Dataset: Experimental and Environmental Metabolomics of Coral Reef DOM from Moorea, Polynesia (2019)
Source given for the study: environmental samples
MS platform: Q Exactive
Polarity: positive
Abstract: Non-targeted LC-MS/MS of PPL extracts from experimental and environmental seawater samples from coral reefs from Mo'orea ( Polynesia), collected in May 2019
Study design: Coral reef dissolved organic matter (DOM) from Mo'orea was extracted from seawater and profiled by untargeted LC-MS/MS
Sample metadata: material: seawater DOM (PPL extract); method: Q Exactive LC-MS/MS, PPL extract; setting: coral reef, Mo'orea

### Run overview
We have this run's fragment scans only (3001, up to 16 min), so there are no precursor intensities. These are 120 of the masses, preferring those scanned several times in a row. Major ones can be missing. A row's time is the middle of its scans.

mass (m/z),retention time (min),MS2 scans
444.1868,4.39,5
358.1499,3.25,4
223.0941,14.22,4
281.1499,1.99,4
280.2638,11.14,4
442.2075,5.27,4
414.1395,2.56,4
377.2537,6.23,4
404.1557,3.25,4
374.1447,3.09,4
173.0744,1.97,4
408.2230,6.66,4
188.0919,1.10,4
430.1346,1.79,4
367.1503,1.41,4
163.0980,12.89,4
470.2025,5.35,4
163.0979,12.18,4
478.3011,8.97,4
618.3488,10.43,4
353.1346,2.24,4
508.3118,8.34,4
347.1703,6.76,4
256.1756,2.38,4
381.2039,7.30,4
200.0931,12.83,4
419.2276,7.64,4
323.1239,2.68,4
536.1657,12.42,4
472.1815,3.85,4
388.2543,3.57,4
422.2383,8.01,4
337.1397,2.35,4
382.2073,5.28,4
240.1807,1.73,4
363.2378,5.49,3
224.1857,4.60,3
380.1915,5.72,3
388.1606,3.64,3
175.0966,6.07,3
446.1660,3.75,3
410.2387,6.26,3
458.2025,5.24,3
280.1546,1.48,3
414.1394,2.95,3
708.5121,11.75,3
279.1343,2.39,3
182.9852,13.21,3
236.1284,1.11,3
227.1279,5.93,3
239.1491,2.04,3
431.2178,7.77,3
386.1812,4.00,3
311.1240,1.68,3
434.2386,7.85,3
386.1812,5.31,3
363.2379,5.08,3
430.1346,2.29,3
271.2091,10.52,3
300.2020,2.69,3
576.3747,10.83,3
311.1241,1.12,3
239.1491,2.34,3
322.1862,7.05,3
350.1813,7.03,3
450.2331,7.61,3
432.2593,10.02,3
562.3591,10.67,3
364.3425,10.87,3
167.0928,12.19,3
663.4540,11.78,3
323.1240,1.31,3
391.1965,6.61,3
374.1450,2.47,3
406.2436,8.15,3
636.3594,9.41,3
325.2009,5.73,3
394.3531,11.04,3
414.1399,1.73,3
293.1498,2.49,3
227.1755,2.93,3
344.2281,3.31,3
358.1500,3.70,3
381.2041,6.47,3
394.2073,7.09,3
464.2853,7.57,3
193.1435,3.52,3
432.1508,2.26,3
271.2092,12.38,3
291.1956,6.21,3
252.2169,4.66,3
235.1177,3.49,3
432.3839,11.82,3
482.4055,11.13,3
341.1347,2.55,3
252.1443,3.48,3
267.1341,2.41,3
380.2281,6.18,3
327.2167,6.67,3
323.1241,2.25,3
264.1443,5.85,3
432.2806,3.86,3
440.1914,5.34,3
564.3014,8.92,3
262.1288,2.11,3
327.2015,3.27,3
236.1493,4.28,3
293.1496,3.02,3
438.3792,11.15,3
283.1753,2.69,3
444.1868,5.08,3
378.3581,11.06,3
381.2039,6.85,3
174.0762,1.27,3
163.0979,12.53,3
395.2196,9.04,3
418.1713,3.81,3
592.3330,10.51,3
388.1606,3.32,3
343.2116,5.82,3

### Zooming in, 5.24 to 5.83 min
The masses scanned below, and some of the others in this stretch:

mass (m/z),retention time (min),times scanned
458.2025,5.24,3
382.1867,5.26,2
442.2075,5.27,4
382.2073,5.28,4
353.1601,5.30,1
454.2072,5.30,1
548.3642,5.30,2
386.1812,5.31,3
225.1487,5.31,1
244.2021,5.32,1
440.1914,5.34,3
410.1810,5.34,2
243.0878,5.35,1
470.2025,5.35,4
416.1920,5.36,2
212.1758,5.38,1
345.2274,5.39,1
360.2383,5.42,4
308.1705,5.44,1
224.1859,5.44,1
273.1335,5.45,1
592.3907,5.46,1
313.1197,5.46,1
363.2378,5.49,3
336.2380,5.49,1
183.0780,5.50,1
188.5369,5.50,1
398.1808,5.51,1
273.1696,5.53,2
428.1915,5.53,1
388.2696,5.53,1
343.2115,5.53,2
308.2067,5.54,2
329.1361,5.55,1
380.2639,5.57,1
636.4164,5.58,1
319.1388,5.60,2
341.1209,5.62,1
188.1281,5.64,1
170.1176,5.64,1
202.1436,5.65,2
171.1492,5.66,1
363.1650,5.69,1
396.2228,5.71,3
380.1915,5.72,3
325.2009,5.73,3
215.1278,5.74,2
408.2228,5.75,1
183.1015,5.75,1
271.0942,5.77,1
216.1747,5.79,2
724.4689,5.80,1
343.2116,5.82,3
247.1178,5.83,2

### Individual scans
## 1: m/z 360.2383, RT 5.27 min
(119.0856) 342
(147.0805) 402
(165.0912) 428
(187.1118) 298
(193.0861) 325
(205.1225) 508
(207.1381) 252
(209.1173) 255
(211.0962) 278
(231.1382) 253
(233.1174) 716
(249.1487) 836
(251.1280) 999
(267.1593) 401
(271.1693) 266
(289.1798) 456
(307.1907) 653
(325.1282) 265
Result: Likely formula C18H30O6 ([M+NH4]+, ion C18H34NO6+).
Fragment ions:
  119.0856 C9H11+
  165.0912 C10H13O2+
  187.1118 C13H15O+
  193.0861 C11H13O3+
  231.1382 C15H19O2+
  249.1487 C15H21O3+
  267.1593 C15H23O4+
  271.1693 C18H23O2+
  289.1798 C18H25O3+
  307.1907 C18H27O4+ loss of 2 H2O + NH3

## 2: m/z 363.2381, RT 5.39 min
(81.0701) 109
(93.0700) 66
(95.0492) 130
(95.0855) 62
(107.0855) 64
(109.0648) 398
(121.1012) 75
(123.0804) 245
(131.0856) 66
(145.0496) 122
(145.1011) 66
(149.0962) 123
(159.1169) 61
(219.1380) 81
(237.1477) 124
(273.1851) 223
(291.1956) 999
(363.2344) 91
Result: Likely formula C18H34O7 ([M+H]+, ion C18H35O7+).
Fragment ions:
  81.0701 C6H9+
  93.0700 C7H9+
  95.0492 C6H7O+
  95.0855 C7H11+
  107.0855 C8H11+
  109.0648 C7H9O+
  121.1012 C9H13+
  123.0804 C8H11O+
  131.0856 C10H11+
  145.0496 C6H9O4+
  145.1011 C11H13+
  149.0962 C10H13O+
  159.1169 C12H15+
  273.1851 C18H25O2+
  291.1956 C18H27O3+
  363.2344 C18H35O7+ precursor

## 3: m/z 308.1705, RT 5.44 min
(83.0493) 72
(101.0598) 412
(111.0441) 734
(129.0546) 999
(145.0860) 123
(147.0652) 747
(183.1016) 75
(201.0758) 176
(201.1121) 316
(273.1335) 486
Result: Likely formula C13H22O7 ([M+NH4]+, ion C13H26NO7+).
Fragment ions:
  83.0493 C5H7O+
  101.0598 C5H9O2+
  111.0441 C6H7O2+
  145.0860 C7H13O3+
  183.1016 C10H15O3+
  201.1121 C10H17O4+
  273.1335 C13H21O6+ loss of H2O + NH3

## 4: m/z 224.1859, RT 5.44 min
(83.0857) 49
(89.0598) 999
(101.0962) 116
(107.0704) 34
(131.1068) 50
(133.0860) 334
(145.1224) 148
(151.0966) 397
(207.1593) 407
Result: Best structure, with high confidence: Triethylene glycol monobutyl ether, CCCCOCCOCCOCCO (C10H22O4, [M+NH4]+). Likely class: Organooxygen compounds.
Fragment ions:
  83.0857 C6H11+
  89.0598 C4H9O2+ from *CCOCCO
  101.0962 C6H13O+ from *CCOCCCC
  131.1068 C7H15O2+ from *COCCOCCCC
  145.1224 C8H17O2+ from *CCOCCOCCCC
  151.0966 C6H15O4+ from *OCCOCCOCCO
  207.1593 C10H23O4+ loss of NH3
Possible structures for C10H22O4 [M+NH4]+ (probability):
  Triethylene glycol monobutyl ether, CCCCOCCOCCOCCO (96%)
  not listed (4%)

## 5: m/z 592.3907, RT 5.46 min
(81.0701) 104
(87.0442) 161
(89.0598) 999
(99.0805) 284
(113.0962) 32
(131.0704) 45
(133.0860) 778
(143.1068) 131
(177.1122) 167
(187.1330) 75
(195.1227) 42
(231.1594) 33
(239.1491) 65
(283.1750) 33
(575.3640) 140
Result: Level 3: related to the [M+NH4]+ ion of dodecaethylene glycol, OCCOCCOCCOCCOCCOCCOCCOCCOCCOCCOCCOCCO, with +C2H4 (+28.0313 Da). 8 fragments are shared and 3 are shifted. Formula C26H54O13, [M+NH4]+. Treat the relationship as a lead only.
Fragment ions:
  87.0442 C4H7O2+
  89.0598 C4H9O2+
  131.0704 C6H11O3+
  133.0860 C6H13O3+
  177.1122 C8H17O4+
  575.3640 C26H55O13+ loss of NH3

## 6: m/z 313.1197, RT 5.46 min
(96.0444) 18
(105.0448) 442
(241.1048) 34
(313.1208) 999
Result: [M+H]+ of C18H12N6; a weak lead is c1ccc(-c2nc(-c3ccccn3)nc(-c3ccccn3)n2)nc1 or something close to it. Likely class: Pyridines and derivatives.
Fragment ions:
  105.0448 C6H5N2+
  313.1208 C18H13N6+ precursor
Possible structures for C18H12N6 [M+H]+ (probability):
  c1ccc(-c2nc(-c3ccccn3)nc(-c3ccccn3)n2)nc1 (36%)
  2,4,6-tri-4-pyridyl-1,3,5-triazine, c1cc(-c2nc(-c3ccncc3)nc(-c3ccncc3)n2)ccn1 (22%)
  not listed (42%)

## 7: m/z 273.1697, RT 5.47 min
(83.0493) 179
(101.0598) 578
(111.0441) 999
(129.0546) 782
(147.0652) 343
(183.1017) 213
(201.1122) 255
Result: The ion is C14H25O5+.
Fragment ions:
  83.0493 C5H7O+
  101.0598 C5H9O2+
  111.0441 C6H7O2+
  183.1017 C10H15O3+ loss of C4H10O2
  201.1122 C10H17O4+ loss of C4H8O

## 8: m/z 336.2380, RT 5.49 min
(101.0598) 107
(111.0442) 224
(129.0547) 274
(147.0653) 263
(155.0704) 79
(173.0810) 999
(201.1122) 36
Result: Likely formula C16H30O6 ([M+NH4]+, ion C16H34NO6+).
Fragment ions:
  101.0598 C5H9O2+
  111.0442 C6H7O2+
  155.0704 C8H11O3+
  173.0810 C8H13O4+

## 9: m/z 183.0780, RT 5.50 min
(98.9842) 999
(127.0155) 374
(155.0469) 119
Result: Best structure, with high confidence: Triethyl phosphate, CCOP(=O)(OCC)OCC (C6H15O4P, [M+H]+). Likely class: Organic phosphoric acids and derivatives.
Fragment ions:
  98.9842 H4O4P+ loss of C6H12
  127.0155 C2H8O4P+ loss of C4H8
  155.0469 C4H12O4P+ loss of C2H4
Possible structures for C6H15O4P [M+H]+ (probability):
  Triethyl phosphate, CCOP(=O)(OCC)OCC (98%)
  not listed (2%)

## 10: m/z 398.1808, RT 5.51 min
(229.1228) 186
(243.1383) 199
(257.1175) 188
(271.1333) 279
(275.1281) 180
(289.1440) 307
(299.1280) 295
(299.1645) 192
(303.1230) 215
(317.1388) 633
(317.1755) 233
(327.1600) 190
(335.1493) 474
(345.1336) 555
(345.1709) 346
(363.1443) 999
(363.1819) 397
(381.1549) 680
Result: Likely formula C19H24O8 ([M+NH4]+, ion C19H28NO8+).
Fragment ions:
  229.1228 C15H17O2+
  243.1383 C16H19O2+
  257.1175 C16H17O3+
  271.1333 C17H19O3+
  275.1281 C16H19O4+
  289.1440 C17H21O4+
  299.1280 C18H19O4+
  303.1230 C17H19O5+
  317.1388 C18H21O5+
  335.1493 C18H23O6+ loss of CH5NO2
  345.1336 C19H21O6+ loss of 2 H2O + NH3
  363.1443 C19H23O7+ loss of H2O + NH3
  381.1549 C19H25O8+ loss of NH3

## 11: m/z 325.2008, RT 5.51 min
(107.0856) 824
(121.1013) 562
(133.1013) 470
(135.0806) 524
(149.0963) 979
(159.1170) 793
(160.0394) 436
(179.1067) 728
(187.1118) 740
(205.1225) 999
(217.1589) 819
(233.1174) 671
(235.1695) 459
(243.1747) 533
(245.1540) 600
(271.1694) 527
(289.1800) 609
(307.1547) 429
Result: The ion is C18H29O5+.
Fragment ions:
  107.0856 C8H11+
  121.1013 C9H13+
  133.1013 C10H13+
  135.0806 C9H11O+
  149.0963 C10H13O+
  159.1170 C12H15+
  179.1067 C11H15O2+
  205.1225 C13H17O2+
  217.1589 C15H21O+
  235.1695 C15H23O2+ loss of C3H6O3
  243.1747 C17H23O+
  245.1540 C16H21O2+
  271.1694 C18H23O2+ loss of 3 H2O
  289.1800 C18H25O3+ loss of 2 H2O

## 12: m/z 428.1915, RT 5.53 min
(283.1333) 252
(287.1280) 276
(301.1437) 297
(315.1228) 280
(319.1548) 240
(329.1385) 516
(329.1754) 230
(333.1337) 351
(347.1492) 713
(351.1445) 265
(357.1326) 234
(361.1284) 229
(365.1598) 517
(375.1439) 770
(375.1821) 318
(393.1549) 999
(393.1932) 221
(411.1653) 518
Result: Likely formula C20H26O9 ([M+NH4]+, ion C20H30NO9+).
Fragment ions:
  283.1333 C18H19O3+
  287.1280 C17H19O4+
  301.1437 C18H21O4+
  315.1228 C18H19O5+
  319.1548 C18H23O5+
  329.1385 C19H21O5+
  333.1337 C18H21O6+
  347.1492 C19H23O6+
  351.1445 C18H23O7+ loss of C2H7NO2
  357.1326 C20H21O6+
  361.1284 C19H21O7+
  365.1598 C19H25O7+ loss of CH5NO2
  375.1439 C20H23O7+ loss of 2 H2O + NH3
  393.1549 C20H25O8+ loss of H2O + NH3
  411.1653 C20H27O9+ loss of NH3

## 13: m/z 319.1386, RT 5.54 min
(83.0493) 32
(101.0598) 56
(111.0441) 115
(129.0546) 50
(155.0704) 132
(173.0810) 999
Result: [M+H]+ of C14H22O8; a weak lead is 6-[2-(5-carboxypentanoyloxy)ethoxy]-6-oxohexanoic acid, O=C(O)CCCCC(=O)OCCOC(=O)CCCCC(=O)O or something close to it.
Fragment ions:
  101.0598 C5H9O2+
  111.0441 C6H7O2+
  155.0704 C8H11O3+
  173.0810 C8H13O4+
Possible structures for C14H22O8 [M+H]+ (probability):
  6-[2-(5-carboxypentanoyloxy)ethoxy]-6-oxohexanoic acid, O=C(O)CCCCC(=O)OCCOC(=O)CCCCC(=O)O (37%)
  not listed (63%)

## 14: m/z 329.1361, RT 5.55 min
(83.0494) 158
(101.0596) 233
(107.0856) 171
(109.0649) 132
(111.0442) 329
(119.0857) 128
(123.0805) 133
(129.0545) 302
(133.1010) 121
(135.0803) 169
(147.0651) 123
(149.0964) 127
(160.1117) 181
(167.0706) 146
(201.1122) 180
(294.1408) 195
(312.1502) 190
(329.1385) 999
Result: By mass alone: 167.0706 C9H11O3+, 149.0964 C10H13O+, 135.0803 C9H11O+, 133.1010 C10H13+, 123.0805 C8H11O+, 119.0857 C9H11+, 111.0442 C6H7O2+, 109.0649 C7H9O+, 107.0856 C8H11+, 101.0596 C5H9O2+, 83.0494 C5H7O+. Ranked ion formulas (unconfirmed): C12H26O8P+, score 0.40; C17H22NaO5+, score 0.09. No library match.

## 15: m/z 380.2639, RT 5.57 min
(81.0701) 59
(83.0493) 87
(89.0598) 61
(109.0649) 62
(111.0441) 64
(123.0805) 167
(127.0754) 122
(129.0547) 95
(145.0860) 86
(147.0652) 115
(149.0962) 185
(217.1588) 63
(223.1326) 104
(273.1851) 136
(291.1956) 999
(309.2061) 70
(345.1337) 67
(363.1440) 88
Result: Likely formula C18H34O7 ([M+NH4]+, ion C18H38NO7+).
Fragment ions:
  81.0701 C6H9+
  83.0493 C5H7O+
  89.0598 C4H9O2+
  109.0649 C7H9O+
  111.0441 C6H7O2+
  123.0805 C8H11O+
  127.0754 C7H11O2+
  145.0860 C7H13O3+
  149.0962 C10H13O+
  217.1588 C15H21O+
  291.1956 C18H27O3+
  309.2061 C18H29O4+

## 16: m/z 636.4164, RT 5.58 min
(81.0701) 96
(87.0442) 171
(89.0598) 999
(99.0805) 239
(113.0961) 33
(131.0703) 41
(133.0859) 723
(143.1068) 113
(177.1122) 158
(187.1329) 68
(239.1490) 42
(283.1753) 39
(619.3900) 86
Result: Likely formula C28H58O14 ([M+NH4]+, ion C28H62NO14+).
Fragment ions:
  81.0701 C6H9+
  87.0442 C4H7O2+
  89.0598 C4H9O2+
  99.0805 C6H11O+
  131.0703 C6H11O3+
  133.0859 C6H13O3+
  143.1068 C8H15O2+
  177.1122 C8H17O4+
  187.1329 C10H19O3+
  239.1490 C10H23O6+
  619.3900 C28H59O14+ loss of NH3

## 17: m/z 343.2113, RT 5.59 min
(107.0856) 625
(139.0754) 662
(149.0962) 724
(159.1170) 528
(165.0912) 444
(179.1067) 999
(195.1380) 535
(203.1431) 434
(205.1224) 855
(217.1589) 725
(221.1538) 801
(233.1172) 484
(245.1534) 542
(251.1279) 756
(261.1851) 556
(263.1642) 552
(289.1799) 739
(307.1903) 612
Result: Likely formula C18H30O6 ([M+H]+, ion C18H31O6+).
Fragment ions:
  107.0856 C8H11+
  139.0754 C8H11O2+
  149.0962 C10H13O+
  159.1170 C12H15+
  165.0912 C10H13O2+
  179.1067 C11H15O2+
  195.1380 C12H19O2+
  217.1589 C15H21O+
  221.1538 C14H21O2+
  245.1534 C16H21O2+
  261.1851 C17H25O2+
  263.1642 C16H23O3+
  289.1799 C18H25O3+ loss of 3 H2O
  307.1903 C18H27O4+ loss of 2 H2O

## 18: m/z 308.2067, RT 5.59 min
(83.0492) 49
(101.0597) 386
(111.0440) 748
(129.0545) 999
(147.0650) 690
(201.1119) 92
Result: Likely formula C14H26O6 ([M+NH4]+, ion C14H30NO6+). Likely class: Fatty Acyls.
Fragment ions:
  83.0492 C5H7O+
  101.0597 C5H9O2+
  111.0440 C6H7O2+
Possible structures for C14H26O6 [M+NH4]+ (probability):
  AA-BD2 linear, O=C(CCCCC(=O)OCCCCO)OCCCCO (8%)
  bis(1-hydroxybutyl) hexanedioate, CCCC(O)OC(=O)CCCCC(=O)OC(O)CCC (5%)
  not listed (87%)

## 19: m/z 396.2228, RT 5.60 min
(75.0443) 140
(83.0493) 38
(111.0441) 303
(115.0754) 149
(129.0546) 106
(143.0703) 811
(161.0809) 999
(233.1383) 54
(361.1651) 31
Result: Likely formula C17H30O9 ([M+NH4]+, ion C17H34NO9+). Likely class: Fatty Acyls.
Fragment ions:
  75.0443 C3H7O2+
  111.0441 C6H7O2+
  115.0754 C6H11O2+
  143.0703 C7H11O3+
  161.0809 C7H13O4+
  233.1383 C11H21O5+

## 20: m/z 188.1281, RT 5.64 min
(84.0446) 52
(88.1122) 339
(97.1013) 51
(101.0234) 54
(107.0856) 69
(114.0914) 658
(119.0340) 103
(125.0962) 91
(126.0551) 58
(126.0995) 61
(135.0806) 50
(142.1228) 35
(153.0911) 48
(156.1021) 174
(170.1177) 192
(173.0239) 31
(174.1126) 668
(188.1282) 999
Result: Likely formula C9H17NO3 ([M+H]+, ion C9H18NO3+).
Fragment ions:
  84.0446 C4H6NO+
  88.1122 C5H14N+
  97.1013 C7H13+ loss of C2H5NO3
  101.0234 C4H5O3+ loss of C5H13N
  107.0856 C8H11+
  114.0914 C6H12NO+ loss of C3H6O2
  125.0962 C8H13O+ loss of CH5NO2
  126.0551 C6H8NO2+
  135.0806 C9H11O+ loss of 2 H2O + NH3
  142.1228 C8H16NO+ loss of CH2O2
  153.0911 C9H13O2+ loss of H2O + NH3
  156.1021 C8H14NO2+ loss of CH4O
  170.1177 C9H16NO2+ loss of H2O
  174.1126 C8H16NO3+ loss of CH2
  188.1282 C9H18NO3+ precursor

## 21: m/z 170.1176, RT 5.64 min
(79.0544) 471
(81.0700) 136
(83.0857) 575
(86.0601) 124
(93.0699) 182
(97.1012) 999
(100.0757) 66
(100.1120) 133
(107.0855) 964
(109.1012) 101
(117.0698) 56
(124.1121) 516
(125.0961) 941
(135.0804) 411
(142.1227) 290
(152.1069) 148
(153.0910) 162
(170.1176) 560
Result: Elutes with scan 20, and together they fit one molecule, C9H17NO3, as [M+H]+ there and [M+H-H2O]+ here. So this ion is probably C9H16NO2+.
Fragment ions:
  79.0544 C6H7+ loss of C3H9NO2
  81.0700 C6H9+ loss of C3H7NO2
  83.0857 C6H11+ loss of C3H5NO2
  86.0601 C4H8NO+ loss of C5H8O
  93.0699 C7H9+ loss of C2H7NO2
  97.1012 C7H13+ loss of C2H3NO2
  100.0757 C5H10NO+ loss of C4H6O
  100.1120 C6H14N+ loss of C3H2O2
  107.0855 C8H11+ loss of CH5NO2
  109.1012 C8H13+ loss of CH3NO2
  117.0698 C9H9+ loss of 2 H2O + NH3
  124.1121 C8H14N+ loss of CH2O2
  125.0961 C8H13O+ loss of CH3NO
  135.0804 C9H11O+ loss of H2O + NH3
  142.1227 C8H16NO+ loss of CO
  152.1069 C9H14NO+ loss of H2O
  153.0910 C9H13O2+ loss of NH3
  170.1176 C9H16NO2+ precursor

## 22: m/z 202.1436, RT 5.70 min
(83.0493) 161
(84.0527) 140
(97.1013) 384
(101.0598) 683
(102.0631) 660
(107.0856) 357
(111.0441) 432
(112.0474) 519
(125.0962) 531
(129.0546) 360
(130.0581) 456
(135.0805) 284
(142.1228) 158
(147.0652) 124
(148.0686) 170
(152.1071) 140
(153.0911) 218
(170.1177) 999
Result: The ion is C10H20NO3+.
Fragment ions:
  83.0493 C5H7O+
  97.1013 C7H13+
  101.0598 C5H9O2+
  107.0856 C8H11+
  111.0441 C6H7O2+
  125.0962 C8H13O+ loss of C2H7NO2
  135.0805 C9H11O+
  142.1228 C8H16NO+ loss of C2H4O2
  152.1071 C9H14NO+
  153.0911 C9H13O2+
  170.1177 C9H16NO2+ loss of CH4O

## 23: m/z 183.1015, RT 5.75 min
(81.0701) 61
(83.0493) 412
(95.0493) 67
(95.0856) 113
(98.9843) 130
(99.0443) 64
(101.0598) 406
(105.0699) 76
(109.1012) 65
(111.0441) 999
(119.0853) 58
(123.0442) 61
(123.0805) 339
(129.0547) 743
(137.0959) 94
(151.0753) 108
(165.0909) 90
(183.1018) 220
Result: The ion is C10H15O3+. May be an in-source fragment.
Fragment ions:
  81.0701 C6H9+
  83.0493 C5H7O+
  95.0493 C6H7O+ loss of C4H8O2
  95.0856 C7H11+ loss of C3H4O3
  99.0443 C5H7O2+ loss of C5H8O
  101.0598 C5H9O2+ loss of C5H6O
  105.0699 C8H9+ loss of C2H6O3
  109.1012 C8H13+ loss of C2H2O3
  111.0441 C6H7O2+ loss of C4H8O
  119.0853 C9H11+ loss of CH2O2 + H2O
  123.0442 C7H7O2+ loss of C3H8O
  123.0805 C8H11O+ loss of C2H4O2
  137.0959 C9H13O+ loss of CH2O2
  151.0753 C9H11O2+ loss of CH4O
  165.0909 C10H13O2+ loss of H2O
  183.1018 C10H15O3+ precursor

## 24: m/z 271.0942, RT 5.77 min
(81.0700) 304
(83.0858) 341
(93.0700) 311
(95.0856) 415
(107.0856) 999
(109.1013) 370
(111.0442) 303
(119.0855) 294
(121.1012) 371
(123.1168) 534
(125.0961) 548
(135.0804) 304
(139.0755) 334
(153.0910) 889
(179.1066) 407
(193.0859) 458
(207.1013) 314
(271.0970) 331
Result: Likely formula C11H20O5 ([M+K]+, ion C11H20KO5+). This ion alone may not settle the call.
Fragment ions:
  81.0700 C6H9+
  83.0858 C6H11+
  93.0700 C7H9+
  95.0856 C7H11+
  107.0856 C8H11+
  109.1013 C8H13+
  111.0442 C6H7O2+
  119.0855 C9H11+
  121.1012 C9H13+
  123.1168 C9H15+
  125.0961 C8H13O+
  135.0804 C9H11O+
  139.0755 C8H11O2+
  153.0910 C9H13O2+
  179.1066 C11H15O2+
  271.0970 C11H20KO5+ precursor

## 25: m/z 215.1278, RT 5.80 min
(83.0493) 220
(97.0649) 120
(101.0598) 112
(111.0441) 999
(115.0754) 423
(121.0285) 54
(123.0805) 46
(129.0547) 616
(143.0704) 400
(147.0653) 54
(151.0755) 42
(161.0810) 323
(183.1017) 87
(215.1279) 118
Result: The ion is C11H19O4+.
Fragment ions:
  83.0493 C5H7O+
  97.0649 C6H9O+
  101.0598 C5H9O2+
  111.0441 C6H7O2+
  115.0754 C6H11O2+
  123.0805 C8H11O+ loss of C3H8O3
  143.0704 C7H11O3+ loss of C4H8O
  151.0755 C9H11O2+
  161.0810 C7H13O4+ loss of C4H6
  183.1017 C10H15O3+ loss of CH4O
  215.1279 C11H19O4+ precursor

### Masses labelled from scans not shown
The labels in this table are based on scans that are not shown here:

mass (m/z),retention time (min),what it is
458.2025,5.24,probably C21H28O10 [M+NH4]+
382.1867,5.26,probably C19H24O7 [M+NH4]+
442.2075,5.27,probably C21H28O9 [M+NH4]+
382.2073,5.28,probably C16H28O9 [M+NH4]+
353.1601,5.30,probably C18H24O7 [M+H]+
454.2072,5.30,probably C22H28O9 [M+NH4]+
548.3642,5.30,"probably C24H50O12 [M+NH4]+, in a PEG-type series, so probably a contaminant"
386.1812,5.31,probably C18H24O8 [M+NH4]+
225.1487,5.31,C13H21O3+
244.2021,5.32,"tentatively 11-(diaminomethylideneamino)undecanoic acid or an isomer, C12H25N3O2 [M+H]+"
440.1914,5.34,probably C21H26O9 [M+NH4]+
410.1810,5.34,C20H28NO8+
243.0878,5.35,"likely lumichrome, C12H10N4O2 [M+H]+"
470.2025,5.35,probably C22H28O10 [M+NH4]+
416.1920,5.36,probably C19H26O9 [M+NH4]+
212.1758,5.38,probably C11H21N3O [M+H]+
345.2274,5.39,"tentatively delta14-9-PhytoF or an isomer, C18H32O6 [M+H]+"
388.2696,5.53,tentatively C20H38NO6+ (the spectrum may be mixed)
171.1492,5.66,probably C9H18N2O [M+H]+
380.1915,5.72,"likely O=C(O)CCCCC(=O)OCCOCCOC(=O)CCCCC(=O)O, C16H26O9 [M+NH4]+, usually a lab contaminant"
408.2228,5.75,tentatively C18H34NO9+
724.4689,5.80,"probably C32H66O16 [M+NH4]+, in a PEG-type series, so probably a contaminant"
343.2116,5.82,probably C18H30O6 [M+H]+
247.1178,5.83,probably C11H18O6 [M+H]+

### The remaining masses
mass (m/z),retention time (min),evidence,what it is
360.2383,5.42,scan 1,probably C18H30O6 [M+NH4]+
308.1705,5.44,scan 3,probably C13H22O7 [M+NH4]+
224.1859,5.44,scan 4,"Triethylene glycol monobutyl ether, C10H22O4 [M+NH4]+, usually a lab contaminant"
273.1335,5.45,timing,probably [M+H-H2O]+ of the molecule that gives 308.1705 (C13H22O7)
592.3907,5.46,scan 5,"probably C26H54O13 [M+NH4]+, in a PEG-type series, so probably a contaminant"
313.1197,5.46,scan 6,"tentatively c1ccc(-c2nc(-c3ccccn3)nc(-c3ccccn3)n2)nc1 or an isomer, C18H12N6 [M+H]+"
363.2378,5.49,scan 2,probably C18H34O7 [M+H]+
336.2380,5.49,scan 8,probably C16H30O6 [M+NH4]+
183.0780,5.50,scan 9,"Triethyl phosphate, C6H15O4P [M+H]+, usually a lab contaminant"
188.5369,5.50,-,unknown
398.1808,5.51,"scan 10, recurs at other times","probably C19H24O8 [M+NH4]+ (perhaps background, or a peak's tail)"
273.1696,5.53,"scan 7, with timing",probably [M+H-H2O]+ of the molecule that gives 308.2067 (C14H26O6)
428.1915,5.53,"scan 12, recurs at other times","probably C20H26O9 [M+NH4]+ (perhaps background, or a peak's tail)"
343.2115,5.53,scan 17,probably C18H30O6 [M+H]+
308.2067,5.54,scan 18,probably C14H26O6 [M+NH4]+
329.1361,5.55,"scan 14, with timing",probably [M+K]+ of the molecule that gives 308.2067 (C14H26O6)
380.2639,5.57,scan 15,probably C18H34O7 [M+NH4]+
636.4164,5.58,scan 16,"probably C28H58O14 [M+NH4]+, in a PEG-type series, so probably a contaminant"
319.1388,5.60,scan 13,"tentatively 6-[2-(5-carboxypentanoyloxy)ethoxy]-6-oxohexanoic acid or an isomer, C14H22O8 [M+H]+, usually a lab contaminant"
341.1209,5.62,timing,"probably [M+Na]+ of the molecule that gives 319.1388 (C14H22O8), usually a lab contaminant"
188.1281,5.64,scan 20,probably C9H17NO3 [M+H]+
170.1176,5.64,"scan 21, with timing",probably [M+H-H2O]+ of the molecule that gives 188.1281 (C9H17NO3)
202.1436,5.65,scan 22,C10H20NO3+
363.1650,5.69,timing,"probably [M+H]+ of the molecule that gives 380.1915 (likely O=C(O)CCCCC(=O)OCCOCCOC(=O)CCCCC(=O)O), usually a lab contaminant"
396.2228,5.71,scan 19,probably C17H30O9 [M+NH4]+
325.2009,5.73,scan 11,C18H29O5+
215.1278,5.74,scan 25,C11H19O4+
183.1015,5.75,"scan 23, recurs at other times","C10H15O3+ (perhaps background, or a peak's tail)"
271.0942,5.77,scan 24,probably C11H20O5 [M+K]+
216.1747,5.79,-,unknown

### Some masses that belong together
- At 5.44 min, 2 masses probably come from one molecule, C13H22O7: 308.1705 [M+NH4]+ and 273.1335 [M+H-H2O]+.
- At 5.54 min, 3 masses probably come from one molecule, C14H26O6: 308.2067 [M+NH4]+, 329.1361 [M+K]+ and 273.1696 [M+H-H2O]+.
- At 5.60 min, 2 masses probably come from one molecule, tentatively 6-[2-(5-carboxypentanoyloxy)ethoxy]-6-oxohexanoic acid or an isomer (C14H22O8), usually a lab contaminant: 319.1388 [M+H]+ and 341.1209 [M+Na]+.
- At 5.64 min, 2 masses probably come from one molecule, C9H17NO3: 188.1281 [M+H]+ and 170.1176 [M+H-H2O]+.
- At 5.72 min, 2 masses probably come from one molecule, likely O=C(O)CCCCC(=O)OCCOCCOC(=O)CCCCC(=O)O (C16H26O9), usually a lab contaminant: 380.1915 [M+NH4]+ and 363.1650 [M+H]+.